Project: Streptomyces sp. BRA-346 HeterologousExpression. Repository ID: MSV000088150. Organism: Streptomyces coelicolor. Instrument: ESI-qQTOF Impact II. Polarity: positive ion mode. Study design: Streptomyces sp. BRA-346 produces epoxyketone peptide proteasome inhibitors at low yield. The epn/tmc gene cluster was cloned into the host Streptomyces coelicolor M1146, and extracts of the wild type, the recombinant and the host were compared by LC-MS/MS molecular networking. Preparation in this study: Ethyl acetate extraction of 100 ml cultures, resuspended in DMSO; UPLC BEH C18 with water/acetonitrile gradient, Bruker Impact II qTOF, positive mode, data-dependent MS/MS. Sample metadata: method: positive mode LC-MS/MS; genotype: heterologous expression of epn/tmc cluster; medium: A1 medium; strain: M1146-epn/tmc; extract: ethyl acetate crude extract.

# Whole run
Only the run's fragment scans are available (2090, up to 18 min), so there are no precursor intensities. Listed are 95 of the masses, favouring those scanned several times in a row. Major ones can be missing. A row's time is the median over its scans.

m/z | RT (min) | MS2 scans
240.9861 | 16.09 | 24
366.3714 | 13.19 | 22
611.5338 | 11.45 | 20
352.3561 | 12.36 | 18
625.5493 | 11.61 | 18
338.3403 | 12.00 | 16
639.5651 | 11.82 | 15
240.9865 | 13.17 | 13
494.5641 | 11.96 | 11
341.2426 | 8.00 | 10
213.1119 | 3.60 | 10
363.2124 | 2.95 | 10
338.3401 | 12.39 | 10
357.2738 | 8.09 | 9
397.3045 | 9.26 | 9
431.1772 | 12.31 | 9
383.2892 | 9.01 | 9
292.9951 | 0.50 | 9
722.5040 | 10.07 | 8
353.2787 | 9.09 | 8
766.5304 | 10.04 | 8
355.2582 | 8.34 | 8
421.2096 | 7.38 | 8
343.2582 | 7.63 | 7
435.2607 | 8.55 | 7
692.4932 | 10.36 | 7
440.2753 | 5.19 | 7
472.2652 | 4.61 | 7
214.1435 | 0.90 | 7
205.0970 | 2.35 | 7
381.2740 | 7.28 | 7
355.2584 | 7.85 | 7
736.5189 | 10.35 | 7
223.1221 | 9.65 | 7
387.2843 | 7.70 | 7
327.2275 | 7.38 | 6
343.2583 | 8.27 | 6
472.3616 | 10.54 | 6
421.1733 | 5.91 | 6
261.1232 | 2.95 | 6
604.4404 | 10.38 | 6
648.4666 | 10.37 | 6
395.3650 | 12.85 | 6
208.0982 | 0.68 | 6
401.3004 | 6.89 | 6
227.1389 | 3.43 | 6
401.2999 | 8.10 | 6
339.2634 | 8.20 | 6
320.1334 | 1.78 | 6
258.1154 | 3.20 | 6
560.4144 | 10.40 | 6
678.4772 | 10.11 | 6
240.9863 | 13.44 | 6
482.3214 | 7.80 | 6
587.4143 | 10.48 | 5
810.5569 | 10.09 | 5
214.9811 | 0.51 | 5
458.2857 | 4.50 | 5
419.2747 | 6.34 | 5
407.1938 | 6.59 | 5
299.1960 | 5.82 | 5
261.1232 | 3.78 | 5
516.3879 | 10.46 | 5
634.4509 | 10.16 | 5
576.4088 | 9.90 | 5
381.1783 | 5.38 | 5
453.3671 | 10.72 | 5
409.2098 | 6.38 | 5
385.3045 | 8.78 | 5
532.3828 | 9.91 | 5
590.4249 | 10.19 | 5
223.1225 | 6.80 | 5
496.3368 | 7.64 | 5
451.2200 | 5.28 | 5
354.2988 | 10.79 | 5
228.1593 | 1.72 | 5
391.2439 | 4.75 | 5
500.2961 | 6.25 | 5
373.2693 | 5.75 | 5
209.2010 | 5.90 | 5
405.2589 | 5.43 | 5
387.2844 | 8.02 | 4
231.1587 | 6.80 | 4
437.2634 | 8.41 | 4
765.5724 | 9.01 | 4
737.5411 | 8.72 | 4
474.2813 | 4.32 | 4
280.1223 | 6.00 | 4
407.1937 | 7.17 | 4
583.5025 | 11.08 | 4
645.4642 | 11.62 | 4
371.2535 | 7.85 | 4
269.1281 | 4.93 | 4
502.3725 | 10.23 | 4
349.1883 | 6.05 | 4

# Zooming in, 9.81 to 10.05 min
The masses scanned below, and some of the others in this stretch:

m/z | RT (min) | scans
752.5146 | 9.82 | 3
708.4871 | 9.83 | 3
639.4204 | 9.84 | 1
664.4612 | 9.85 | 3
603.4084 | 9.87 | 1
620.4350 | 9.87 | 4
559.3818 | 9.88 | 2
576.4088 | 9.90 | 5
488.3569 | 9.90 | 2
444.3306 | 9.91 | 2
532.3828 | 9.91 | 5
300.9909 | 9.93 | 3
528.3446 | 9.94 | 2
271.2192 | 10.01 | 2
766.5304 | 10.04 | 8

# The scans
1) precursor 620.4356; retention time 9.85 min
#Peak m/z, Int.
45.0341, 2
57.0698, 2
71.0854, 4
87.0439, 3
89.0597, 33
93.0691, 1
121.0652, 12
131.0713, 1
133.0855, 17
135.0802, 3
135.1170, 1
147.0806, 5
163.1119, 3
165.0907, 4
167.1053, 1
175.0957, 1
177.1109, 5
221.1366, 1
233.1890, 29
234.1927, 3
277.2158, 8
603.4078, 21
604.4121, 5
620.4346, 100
[M+NH4]+ of C32H58O10; best candidate, uncertain: Igepal CA, CC(C)(C)CC(C)(C)c1ccc(OCCOCCOCCOCCOCCOCCOCCOCCOCCO)cc1. Likely class: Benzene and substituted derivatives.
Fragment ions:
- 45.0341 = C2H5O+
- 57.0698 = C4H9+
- 71.0854 = C5H11+
- 87.0439 = C4H7O2+
- 89.0597 = C4H9O2+
- 93.0691 = C7H9+
- 121.0652 = C8H9O+
- 133.0855 = C6H13O3+
- 135.0802 = C9H11O+
- 147.0806 = C10H11O+
- 163.1119 = C11H15O+
- 165.0907 = C10H13O2+
- 175.0957 = C8H15O4+
- 177.1109 = C8H17O4+
- 233.1890 = C16H25O+
- 277.2158 = C18H29O2+
- 603.4078 = C32H59O10+ (loss of NH3)
- 620.4346 = C32H62NO10+ precursor
Chance of each structure for C32H58O10 [M+NH4]+:
- 0.57 Igepal CA, CC(C)(C)CC(C)(C)c1ccc(OCCOCCOCCOCCOCCOCCOCCOCCOCCO)cc1
- 0.13 CCCCCCCCc1ccc(OCCOCCOCCOCCOCCOCCOCCOCCOCCO)cc1
- 0.30 not listed

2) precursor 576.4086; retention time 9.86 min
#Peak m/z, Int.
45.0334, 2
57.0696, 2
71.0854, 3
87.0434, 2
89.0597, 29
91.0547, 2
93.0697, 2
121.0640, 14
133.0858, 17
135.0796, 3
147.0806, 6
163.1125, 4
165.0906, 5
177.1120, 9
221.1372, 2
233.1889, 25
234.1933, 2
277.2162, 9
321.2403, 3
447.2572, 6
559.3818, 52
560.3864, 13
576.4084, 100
Likely Anapoe-X-114, CC(C)(C)CC(C)(C)c1ccc(OCCOCCOCCOCCOCCOCCOCCOCCO)cc1 (C30H54O9, [M+NH4]+).
Fragment ions:
- 71.0854 = C5H11+
- 87.0434 = C4H7O2+
- 89.0597 = C4H9O2+
- 93.0697 = C7H9+
- 121.0640 = C8H9O+
- 133.0858 = C6H13O3+
- 135.0796 = C9H11O+
- 147.0806 = C10H11O+
- 163.1125 = C11H15O+
- 165.0906 = C10H13O2+
- 177.1120 = C8H17O4+
- 221.1372 = C10H21O5+
- 233.1889 = C16H25O+
- 277.2162 = C18H29O2+
- 447.2572 = C22H39O9+
- 559.3818 = C30H55O9+ (loss of NH3)
- 576.4084 = C30H58NO9+ precursor
Chance of each structure for C30H54O9 [M+NH4]+:
- 0.74 Anapoe-X-114, CC(C)(C)CC(C)(C)c1ccc(OCCOCCOCCOCCOCCOCCOCCOCCO)cc1
- 0.04 CCCCCCCCc1ccc(OCCOCCOCCOCCOCCOCCOCCOCCO)cc1
- 0.22 not listed

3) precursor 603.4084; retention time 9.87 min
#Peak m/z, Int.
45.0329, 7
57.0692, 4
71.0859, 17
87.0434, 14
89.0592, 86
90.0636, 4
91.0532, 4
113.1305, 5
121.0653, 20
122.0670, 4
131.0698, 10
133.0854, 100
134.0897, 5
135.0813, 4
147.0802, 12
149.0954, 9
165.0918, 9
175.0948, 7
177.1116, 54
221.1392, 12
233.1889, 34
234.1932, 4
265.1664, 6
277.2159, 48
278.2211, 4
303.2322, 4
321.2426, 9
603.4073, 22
Comes out with scan 1, and together they fit one molecule, C32H58O10, as [M+NH4]+ there and [M+H]+ here. [M+H]+ of C32H58O10; best candidate, uncertain: Igepal CA, CC(C)(C)CC(C)(C)c1ccc(OCCOCCOCCOCCOCCOCCOCCOCCOCCO)cc1.
Fragment ions:
- 45.0329 = C2H5O+
- 71.0859 = C5H11+
- 87.0434 = C4H7O2+
- 89.0592 = C4H9O2+
- 121.0653 = C8H9O+
- 131.0698 = C6H11O3+
- 133.0854 = C6H13O3+
- 135.0813 = C9H11O+
- 147.0802 = C10H11O+
- 149.0954 = C10H13O+
- 165.0918 = C10H13O2+
- 175.0948 = C8H15O4+
- 177.1116 = C8H17O4+
- 221.1392 = C10H21O5+
- 233.1889 = C16H25O+
- 265.1664 = C12H25O6+
- 277.2159 = C18H29O2+
- 303.2322 = C20H31O2+
- 321.2426 = C20H33O3+
- 603.4073 = C32H59O10+ precursor
Chance of each structure for C32H58O10 [M+H]+:
- 0.55 Igepal CA, CC(C)(C)CC(C)(C)c1ccc(OCCOCCOCCOCCOCCOCCOCCOCCOCCO)cc1
- 0.45 not listed

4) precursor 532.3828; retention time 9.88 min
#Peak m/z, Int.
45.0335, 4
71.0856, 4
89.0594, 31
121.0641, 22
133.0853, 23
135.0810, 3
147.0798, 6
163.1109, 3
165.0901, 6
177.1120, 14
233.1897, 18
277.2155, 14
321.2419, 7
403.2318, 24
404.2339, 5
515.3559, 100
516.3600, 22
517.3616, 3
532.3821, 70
Likely CC(C)(C)CC(C)(C)c1ccc(OCCOCCOCCOCCOCCOCCOCCO)cc1 (C28H50O8, [M+NH4]+).
Fragment ions:
- 45.0335 = C2H5O+
- 121.0641 = C8H9O+
- 147.0798 = C10H11O+
- 165.0901 = C10H13O2+
- 233.1897 = C16H25O+
- 277.2155 = C18H29O2+
- 403.2318 = C20H35O8+
- 515.3559 = C28H51O8+ (loss of NH3)
- 532.3821 = C28H54NO8+ precursor
Chance of each structure for C28H50O8 [M+NH4]+:
- 0.76 CC(C)(C)CC(C)(C)c1ccc(OCCOCCOCCOCCOCCOCCOCCO)cc1
- 0.04 CCCCCC(C)(C)c1ccc(OCCOCCOCCOCCOCCOCCOCCO)cc1
- 0.20 not listed

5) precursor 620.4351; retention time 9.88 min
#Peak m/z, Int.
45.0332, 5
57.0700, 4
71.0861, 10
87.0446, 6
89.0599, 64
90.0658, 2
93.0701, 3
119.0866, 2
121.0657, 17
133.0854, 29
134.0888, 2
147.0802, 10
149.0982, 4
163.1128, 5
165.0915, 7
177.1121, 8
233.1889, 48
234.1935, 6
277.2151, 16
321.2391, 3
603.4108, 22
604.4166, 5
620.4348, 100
[M+NH4]+ of C32H58O10; best candidate, uncertain: Igepal CA, CC(C)(C)CC(C)(C)c1ccc(OCCOCCOCCOCCOCCOCCOCCOCCOCCO)cc1.
Fragment ions:
- 45.0332 = C2H5O+
- 57.0700 = C4H9+
- 71.0861 = C5H11+
- 87.0446 = C4H7O2+
- 89.0599 = C4H9O2+
- 121.0657 = C8H9O+
- 133.0854 = C6H13O3+
- 147.0802 = C10H11O+
- 163.1128 = C11H15O+
- 165.0915 = C10H13O2+
- 177.1121 = C8H17O4+
- 233.1889 = C16H25O+
- 277.2151 = C18H29O2+
- 321.2391 = C20H33O3+
- 603.4108 = C32H59O10+ (loss of NH3)
- 620.4348 = C32H62NO10+ precursor
Chance of each structure for C32H58O10 [M+NH4]+:
- 0.56 Igepal CA, CC(C)(C)CC(C)(C)c1ccc(OCCOCCOCCOCCOCCOCCOCCOCCOCCO)cc1
- 0.13 CCCCCCCCc1ccc(OCCOCCOCCOCCOCCOCCOCCOCCOCCO)cc1
- 0.31 not listed

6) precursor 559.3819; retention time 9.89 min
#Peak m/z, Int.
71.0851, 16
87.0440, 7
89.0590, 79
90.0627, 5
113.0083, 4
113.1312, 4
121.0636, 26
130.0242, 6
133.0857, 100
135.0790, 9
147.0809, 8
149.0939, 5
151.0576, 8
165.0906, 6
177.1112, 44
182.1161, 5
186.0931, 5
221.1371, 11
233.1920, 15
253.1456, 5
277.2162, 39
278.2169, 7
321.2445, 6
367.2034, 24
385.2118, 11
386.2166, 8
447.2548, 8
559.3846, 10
Appears at about the same time as scan 2, and the two masses fit one molecule, C30H54O9, as [M+NH4]+ there and [M+H]+ here. Tentatively Anapoe-X-114, CC(C)(C)CC(C)(C)c1ccc(OCCOCCOCCOCCOCCOCCOCCOCCO)cc1 or a related isomer (C30H54O9, [M+H]+).
Fragment ions:
- 71.0851 = C5H11+
- 87.0440 = C4H7O2+
- 89.0590 = C4H9O2+
- 113.1312 = C8H17+
- 121.0636 = C8H9O+
- 133.0857 = C6H13O3+
- 135.0790 = C9H11O+
- 147.0809 = C10H11O+
- 165.0906 = C10H13O2+
- 177.1112 = C8H17O4+
- 221.1371 = C10H21O5+
- 277.2162 = C18H29O2+
- 321.2445 = C20H33O3+
- 447.2548 = C22H39O9+
- 559.3846 = C30H55O9+ precursor
Chance of each structure for C30H54O9 [M+H]+:
- 0.41 Anapoe-X-114, CC(C)(C)CC(C)(C)c1ccc(OCCOCCOCCOCCOCCOCCOCCOCCO)cc1
- 0.59 not listed

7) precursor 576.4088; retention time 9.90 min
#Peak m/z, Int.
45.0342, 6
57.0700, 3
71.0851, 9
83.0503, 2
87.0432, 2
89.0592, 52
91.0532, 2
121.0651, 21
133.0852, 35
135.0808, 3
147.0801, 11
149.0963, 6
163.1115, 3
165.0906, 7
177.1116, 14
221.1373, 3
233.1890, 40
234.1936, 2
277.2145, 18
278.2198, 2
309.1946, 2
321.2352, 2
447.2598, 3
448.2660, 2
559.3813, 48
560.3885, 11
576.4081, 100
[M+NH4]+ of C30H54O9; best candidate, uncertain: Anapoe-X-114, CC(C)(C)CC(C)(C)c1ccc(OCCOCCOCCOCCOCCOCCOCCOCCO)cc1.
Fragment ions:
- 45.0342 = C2H5O+
- 57.0700 = C4H9+
- 71.0851 = C5H11+
- 89.0592 = C4H9O2+
- 121.0651 = C8H9O+
- 133.0852 = C6H13O3+
- 135.0808 = C9H11O+
- 147.0801 = C10H11O+
- 149.0963 = C10H13O+
- 163.1115 = C11H15O+
- 165.0906 = C10H13O2+
- 177.1116 = C8H17O4+
- 221.1373 = C10H21O5+
- 233.1890 = C16H25O+
- 277.2145 = C18H29O2+
- 447.2598 = C22H39O9+
- 559.3813 = C30H55O9+ (loss of NH3)
- 576.4081 = C30H58NO9+ precursor
Chance of each structure for C30H54O9 [M+NH4]+:
- 0.51 Anapoe-X-114, CC(C)(C)CC(C)(C)c1ccc(OCCOCCOCCOCCOCCOCCOCCOCCO)cc1
- 0.11 CCCCCCCCc1ccc(OCCOCCOCCOCCOCCOCCOCCOCCO)cc1
- 0.38 not listed

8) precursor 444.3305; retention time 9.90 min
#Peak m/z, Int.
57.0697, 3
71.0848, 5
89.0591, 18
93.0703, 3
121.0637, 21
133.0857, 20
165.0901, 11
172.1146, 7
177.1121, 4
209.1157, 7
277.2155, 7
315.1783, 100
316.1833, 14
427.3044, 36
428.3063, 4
Likely CC(C)(C)CC(C)(C)c1ccc(OCCOCCOCCOCCOCCO)cc1 (C24H42O6, [M+NH4]+).
Fragment ions:
- 71.0848 = C5H11+
- 121.0637 = C8H9O+
- 165.0901 = C10H13O2+
- 209.1157 = C12H17O3+
- 315.1783 = C16H27O6+
- 427.3044 = C24H43O6+ (loss of NH3)
Chance of each structure for C24H42O6 [M+NH4]+:
- 0.73 CC(C)(C)CC(C)(C)c1ccc(OCCOCCOCCOCCOCCO)cc1
- 0.05 CCCCCC(C)(C)c1ccc(OCCOCCOCCOCCOCCO)cc1
- 0.22 not listed

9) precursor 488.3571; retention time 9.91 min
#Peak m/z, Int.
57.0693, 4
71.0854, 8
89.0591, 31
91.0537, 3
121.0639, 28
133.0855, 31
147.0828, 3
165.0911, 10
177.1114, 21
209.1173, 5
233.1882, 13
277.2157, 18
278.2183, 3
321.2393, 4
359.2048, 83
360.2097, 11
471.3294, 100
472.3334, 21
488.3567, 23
Likely CC(C)(C)CC(C)(C)c1ccc(OCCOCCOCCOCCOCCOCCO)cc1 (C26H46O7, [M+NH4]+).
Fragment ions:
- 57.0693 = C4H9+
- 71.0854 = C5H11+
- 121.0639 = C8H9O+
- 165.0911 = C10H13O2+
- 209.1173 = C12H17O3+
- 233.1882 = C16H25O+
- 359.2048 = C18H31O7+
- 471.3294 = C26H47O7+ (loss of NH3)
- 488.3567 = C26H50NO7+ precursor
Chance of each structure for C26H46O7 [M+NH4]+:
- 0.76 CC(C)(C)CC(C)(C)c1ccc(OCCOCCOCCOCCOCCOCCO)cc1
- 0.24 not listed

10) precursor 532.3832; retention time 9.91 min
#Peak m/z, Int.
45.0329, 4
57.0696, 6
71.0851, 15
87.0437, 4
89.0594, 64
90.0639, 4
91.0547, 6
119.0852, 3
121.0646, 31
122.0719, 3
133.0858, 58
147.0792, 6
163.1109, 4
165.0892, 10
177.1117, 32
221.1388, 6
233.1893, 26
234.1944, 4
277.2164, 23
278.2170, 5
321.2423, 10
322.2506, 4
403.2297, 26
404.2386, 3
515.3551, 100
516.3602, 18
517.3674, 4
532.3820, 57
Likely CC(C)(C)CC(C)(C)c1ccc(OCCOCCOCCOCCOCCOCCOCCO)cc1 (C28H50O8, [M+NH4]+).
Fragment ions:
- 45.0329 = C2H5O+
- 57.0696 = C4H9+
- 71.0851 = C5H11+
- 87.0437 = C4H7O2+
- 91.0547 = C7H7+
- 121.0646 = C8H9O+
- 147.0792 = C10H11O+
- 163.1109 = C11H15O+
- 165.0892 = C10H13O2+
- 233.1893 = C16H25O+
- 277.2164 = C18H29O2+
- 403.2297 = C20H35O8+
- 515.3551 = C28H51O8+ (loss of NH3)
- 532.3820 = C28H54NO8+ precursor
Chance of each structure for C28H50O8 [M+NH4]+:
- 0.77 CC(C)(C)CC(C)(C)c1ccc(OCCOCCOCCOCCOCCOCCOCCO)cc1
- 0.23 not listed

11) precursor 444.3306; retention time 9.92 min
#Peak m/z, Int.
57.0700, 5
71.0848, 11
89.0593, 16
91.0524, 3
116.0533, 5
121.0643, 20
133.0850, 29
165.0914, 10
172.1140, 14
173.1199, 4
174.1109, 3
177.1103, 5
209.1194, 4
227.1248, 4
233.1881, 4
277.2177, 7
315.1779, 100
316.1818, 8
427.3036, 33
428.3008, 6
Tentative composition C24H46NO6+.
Fragment ions:
- 57.0700 = C4H9+
- 71.0848 = C5H11+
- 121.0643 = C8H9O+
- 165.0914 = C10H13O2+
- 233.1881 = C16H25O+
- 315.1779 = C16H27O6+
- 427.3036 = C24H43O6+ (loss of NH3)
- 428.3008 = C23H42NO6+ (loss of CH4)

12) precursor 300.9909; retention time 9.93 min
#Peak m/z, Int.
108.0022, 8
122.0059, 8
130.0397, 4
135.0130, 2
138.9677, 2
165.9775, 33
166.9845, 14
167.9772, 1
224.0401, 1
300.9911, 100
Ion C14H9N2S3+, likely [M+H]+ of C14H8N2S3; structure open. Likely class: Benzothiazoles.
Fragment ions:
- 122.0059 = C6H4NS+
- 165.9775 = C7H4NS2+
- 300.9911 = C14H9N2S3+ precursor
Chance of each structure for C14H8N2S3 [M+H]+:
- 0.33 2-(1,3-benzothiazol-2-ylsulfanyl)-1,3-benzothiazole, c1ccc2sc(Sc3nc4ccccc4s3)nc2c1
- 0.06 2-[(2-cyanophenyl)trisulfanyl]benzonitrile, N#Cc1ccccc1SSSc1ccccc1C#N
- 0.61 not listed

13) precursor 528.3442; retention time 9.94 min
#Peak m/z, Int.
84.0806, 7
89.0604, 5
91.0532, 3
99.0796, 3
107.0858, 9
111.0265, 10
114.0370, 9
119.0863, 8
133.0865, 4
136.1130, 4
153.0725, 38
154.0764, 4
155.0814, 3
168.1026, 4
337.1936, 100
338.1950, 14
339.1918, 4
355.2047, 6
Small ions: 119.0863 C9H11+, 107.0858 C8H11+, 84.0806 C5H10N+.

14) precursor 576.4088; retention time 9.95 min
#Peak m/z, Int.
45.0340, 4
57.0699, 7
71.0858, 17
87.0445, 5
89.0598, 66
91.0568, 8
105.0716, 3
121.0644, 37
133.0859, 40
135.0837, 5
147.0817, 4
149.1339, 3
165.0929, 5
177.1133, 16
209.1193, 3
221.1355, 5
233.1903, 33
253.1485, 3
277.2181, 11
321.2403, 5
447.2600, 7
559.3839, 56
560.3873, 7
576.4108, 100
[M+NH4]+ of C30H54O9; best candidate, uncertain: Anapoe-X-114, CC(C)(C)CC(C)(C)c1ccc(OCCOCCOCCOCCOCCOCCOCCOCCO)cc1.
Fragment ions:
- 45.0340 = C2H5O+
- 57.0699 = C4H9+
- 71.0858 = C5H11+
- 87.0445 = C4H7O2+
- 89.0598 = C4H9O2+
- 121.0644 = C8H9O+
- 133.0859 = C6H13O3+
- 147.0817 = C10H11O+
- 177.1133 = C8H17O4+
- 233.1903 = C16H25O+
- 277.2181 = C18H29O2+
- 447.2600 = C22H39O9+
- 559.3839 = C30H55O9+ (loss of NH3)
- 576.4108 = C30H58NO9+ precursor
Chance of each structure for C30H54O9 [M+NH4]+:
- 0.51 Anapoe-X-114, CC(C)(C)CC(C)(C)c1ccc(OCCOCCOCCOCCOCCOCCOCCOCCO)cc1
- 0.13 CCCCCCCCc1ccc(OCCOCCOCCOCCOCCOCCOCCOCCO)cc1
- 0.36 not listed

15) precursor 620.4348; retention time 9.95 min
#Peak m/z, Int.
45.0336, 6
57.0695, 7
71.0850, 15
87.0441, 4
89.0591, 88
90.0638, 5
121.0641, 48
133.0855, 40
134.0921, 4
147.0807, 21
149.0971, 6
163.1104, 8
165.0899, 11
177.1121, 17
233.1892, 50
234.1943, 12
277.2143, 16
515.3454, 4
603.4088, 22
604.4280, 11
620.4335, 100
[M+NH4]+ of C32H58O10; best candidate, uncertain: Igepal CA, CC(C)(C)CC(C)(C)c1ccc(OCCOCCOCCOCCOCCOCCOCCOCCOCCO)cc1.
Fragment ions:
- 45.0336 = C2H5O+
- 57.0695 = C4H9+
- 71.0850 = C5H11+
- 87.0441 = C4H7O2+
- 89.0591 = C4H9O2+
- 121.0641 = C8H9O+
- 133.0855 = C6H13O3+
- 147.0807 = C10H11O+
- 149.0971 = C10H13O+
- 163.1104 = C11H15O+
- 165.0899 = C10H13O2+
- 177.1121 = C8H17O4+
- 233.1892 = C16H25O+
- 277.2143 = C18H29O2+
- 603.4088 = C32H59O10+ (loss of NH3)
- 620.4335 = C32H62NO10+ precursor
Chance of each structure for C32H58O10 [M+NH4]+:
- 0.53 Igepal CA, CC(C)(C)CC(C)(C)c1ccc(OCCOCCOCCOCCOCCOCCOCCOCCOCCO)cc1
- 0.13 CCCCCCCCc1ccc(OCCOCCOCCOCCOCCOCCOCCOCCOCCO)cc1
- 0.34 not listed

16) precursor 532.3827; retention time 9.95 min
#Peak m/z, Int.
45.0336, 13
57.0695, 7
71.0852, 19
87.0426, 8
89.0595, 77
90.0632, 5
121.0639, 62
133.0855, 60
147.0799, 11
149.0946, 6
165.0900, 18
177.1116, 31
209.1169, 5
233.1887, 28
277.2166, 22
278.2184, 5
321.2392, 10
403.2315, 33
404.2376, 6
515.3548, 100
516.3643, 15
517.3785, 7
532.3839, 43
Likely CC(C)(C)CC(C)(C)c1ccc(OCCOCCOCCOCCOCCOCCOCCO)cc1 (C28H50O8, [M+NH4]+). Likely class: Benzene and substituted derivatives.
Fragment ions:
- 45.0336 = C2H5O+
- 57.0695 = C4H9+
- 71.0852 = C5H11+
- 87.0426 = C4H7O2+
- 121.0639 = C8H9O+
- 147.0799 = C10H11O+
- 149.0946 = C10H13O+
- 165.0900 = C10H13O2+
- 209.1169 = C12H17O3+
- 233.1887 = C16H25O+
- 277.2166 = C18H29O2+
- 403.2315 = C20H35O8+
- 515.3548 = C28H51O8+ (loss of NH3)
- 532.3839 = C28H54NO8+ precursor
Chance of each structure for C28H50O8 [M+NH4]+:
- 0.74 CC(C)(C)CC(C)(C)c1ccc(OCCOCCOCCOCCOCCOCCOCCO)cc1
- 0.04 CCCCCC(C)(C)c1ccc(OCCOCCOCCOCCOCCOCCOCCO)cc1
- 0.22 not listed

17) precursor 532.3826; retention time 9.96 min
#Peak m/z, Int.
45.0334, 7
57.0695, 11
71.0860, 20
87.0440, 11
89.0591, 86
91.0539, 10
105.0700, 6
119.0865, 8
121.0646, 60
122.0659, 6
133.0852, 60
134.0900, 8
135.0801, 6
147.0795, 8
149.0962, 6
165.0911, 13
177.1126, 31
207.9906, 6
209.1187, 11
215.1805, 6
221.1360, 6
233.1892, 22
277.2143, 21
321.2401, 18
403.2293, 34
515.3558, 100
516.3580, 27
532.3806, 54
Likely CC(C)(C)CC(C)(C)c1ccc(OCCOCCOCCOCCOCCOCCOCCO)cc1 (C28H50O8, [M+NH4]+). Likely class: Benzene and substituted derivatives.
Fragment ions:
- 45.0334 = C2H5O+
- 57.0695 = C4H9+
- 71.0860 = C5H11+
- 87.0440 = C4H7O2+
- 91.0539 = C7H7+
- 105.0700 = C8H9+
- 119.0865 = C9H11+
- 121.0646 = C8H9O+
- 135.0801 = C9H11O+
- 147.0795 = C10H11O+
- 149.0962 = C10H13O+
- 165.0911 = C10H13O2+
- 209.1187 = C12H17O3+
- 215.1805 = C16H23+
- 233.1892 = C16H25O+
- 277.2143 = C18H29O2+
- 403.2293 = C20H35O8+
- 515.3558 = C28H51O8+ (loss of NH3)
- 532.3806 = C28H54NO8+ precursor
Chance of each structure for C28H50O8 [M+NH4]+:
- 0.74 CC(C)(C)CC(C)(C)c1ccc(OCCOCCOCCOCCOCCOCCOCCO)cc1
- 0.04 CCCCCC(C)(C)c1ccc(OCCOCCOCCOCCOCCOCCOCCO)cc1
- 0.22 not listed

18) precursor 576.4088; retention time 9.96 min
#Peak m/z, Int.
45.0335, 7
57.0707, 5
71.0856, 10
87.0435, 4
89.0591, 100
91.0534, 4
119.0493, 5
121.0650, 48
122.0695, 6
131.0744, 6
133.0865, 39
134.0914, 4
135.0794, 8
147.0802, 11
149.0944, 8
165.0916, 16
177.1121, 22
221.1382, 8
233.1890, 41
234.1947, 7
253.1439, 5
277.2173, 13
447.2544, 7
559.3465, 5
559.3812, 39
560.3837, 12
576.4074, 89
Likely Anapoe-X-114, CC(C)(C)CC(C)(C)c1ccc(OCCOCCOCCOCCOCCOCCOCCOCCO)cc1 (C30H54O9, [M+NH4]+).
Fragment ions:
- 45.0335 = C2H5O+
- 57.0707 = C4H9+
- 71.0856 = C5H11+
- 87.0435 = C4H7O2+
- 89.0591 = C4H9O2+
- 91.0534 = C7H7+
- 119.0493 = C8H7O+
- 121.0650 = C8H9O+
- 133.0865 = C6H13O3+
- 135.0794 = C9H11O+
- 147.0802 = C10H11O+
- 149.0944 = C10H13O+
- 165.0916 = C10H13O2+
- 177.1121 = C8H17O4+
- 221.1382 = C10H21O5+
- 233.1890 = C16H25O+
- 253.1439 = C14H21O4+
- 277.2173 = C18H29O2+
- 447.2544 = C22H39O9+
- 559.3812 = C30H55O9+ (loss of NH3)
- 576.4074 = C30H58NO9+ precursor
Chance of each structure for C30H54O9 [M+NH4]+:
- 0.71 Anapoe-X-114, CC(C)(C)CC(C)(C)c1ccc(OCCOCCOCCOCCOCCOCCOCCOCCO)cc1
- 0.04 CCCCCCCCc1ccc(OCCOCCOCCOCCOCCOCCOCCOCCO)cc1
- 0.25 not listed

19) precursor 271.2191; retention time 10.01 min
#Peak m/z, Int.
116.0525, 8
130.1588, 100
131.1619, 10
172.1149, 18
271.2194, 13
Ion C15H31N2S+, likely [M+H]+ of C15H30N2S; structure open.
Fragment ions:
- 116.0525 = C5H10NS+
- 130.1588 = C8H20N+
- 172.1149 = C9H18NS+ (loss of C6H13N)
- 271.2194 = C15H31N2S+ precursor
Chance of each structure for C15H30N2S [M+H]+:
- 0.36 1,1-dibutyl-3-cyclohexylthiourea, CCCCN(CCCC)C(=S)NC1CCCCC1
- 0.15 3-cyclohexyl-1,1-bis(2-methylpropyl)thiourea, CC(C)CN(CC(C)C)C(=S)NC1CCCCC1
- 0.49 not listed

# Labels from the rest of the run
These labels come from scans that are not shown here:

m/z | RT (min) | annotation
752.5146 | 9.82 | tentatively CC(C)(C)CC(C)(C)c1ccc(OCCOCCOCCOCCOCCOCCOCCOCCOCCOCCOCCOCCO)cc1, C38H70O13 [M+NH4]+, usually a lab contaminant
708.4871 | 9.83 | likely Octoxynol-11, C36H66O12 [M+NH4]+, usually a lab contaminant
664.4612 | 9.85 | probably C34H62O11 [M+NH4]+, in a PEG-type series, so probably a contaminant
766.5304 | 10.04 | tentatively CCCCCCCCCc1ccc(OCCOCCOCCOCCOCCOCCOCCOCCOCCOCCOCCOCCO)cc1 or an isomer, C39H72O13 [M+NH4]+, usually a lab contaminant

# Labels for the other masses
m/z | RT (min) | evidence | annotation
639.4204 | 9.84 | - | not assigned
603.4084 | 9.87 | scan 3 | tentatively Igepal CA, C32H58O10 [M+H]+, usually a lab contaminant
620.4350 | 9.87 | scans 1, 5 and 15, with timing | probably [M+NH4]+ of the molecule that gives 603.4084 (tentatively Igepal CA), usually a lab contaminant
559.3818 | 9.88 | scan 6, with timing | probably [M+H]+ of the molecule that gives 576.4088 (likely Anapoe-X-114), usually a lab contaminant
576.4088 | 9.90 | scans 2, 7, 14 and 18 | likely Anapoe-X-114, C30H54O9 [M+NH4]+, usually a lab contaminant
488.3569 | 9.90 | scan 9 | likely CC(C)(C)CC(C)(C)c1ccc(OCCOCCOCCOCCOCCOCCO)cc1, C26H46O7 [M+NH4]+, usually a lab contaminant
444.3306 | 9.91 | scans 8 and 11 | likely CC(C)(C)CC(C)(C)c1ccc(OCCOCCOCCOCCOCCO)cc1, C24H42O6 [M+NH4]+, usually a lab contaminant
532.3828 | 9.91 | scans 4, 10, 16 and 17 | likely CC(C)(C)CC(C)(C)c1ccc(OCCOCCOCCOCCOCCOCCOCCO)cc1, C28H50O8 [M+NH4]+, usually a lab contaminant
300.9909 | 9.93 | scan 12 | probably C14H8N2S3 [M+H]+
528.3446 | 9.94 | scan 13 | not assigned
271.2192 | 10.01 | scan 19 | probably C15H30N2S [M+H]+

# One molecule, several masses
- At 9.87 min, 2 masses probably come from one molecule, tentatively Igepal CA (C32H58O10), usually a lab contaminant: 603.4084 [M+H]+ and 620.4350 [M+NH4]+.
- At 9.90 min, 2 masses probably come from one molecule, likely Anapoe-X-114 (C30H54O9), usually a lab contaminant: 576.4088 [M+NH4]+ and 559.3818 [M+H]+.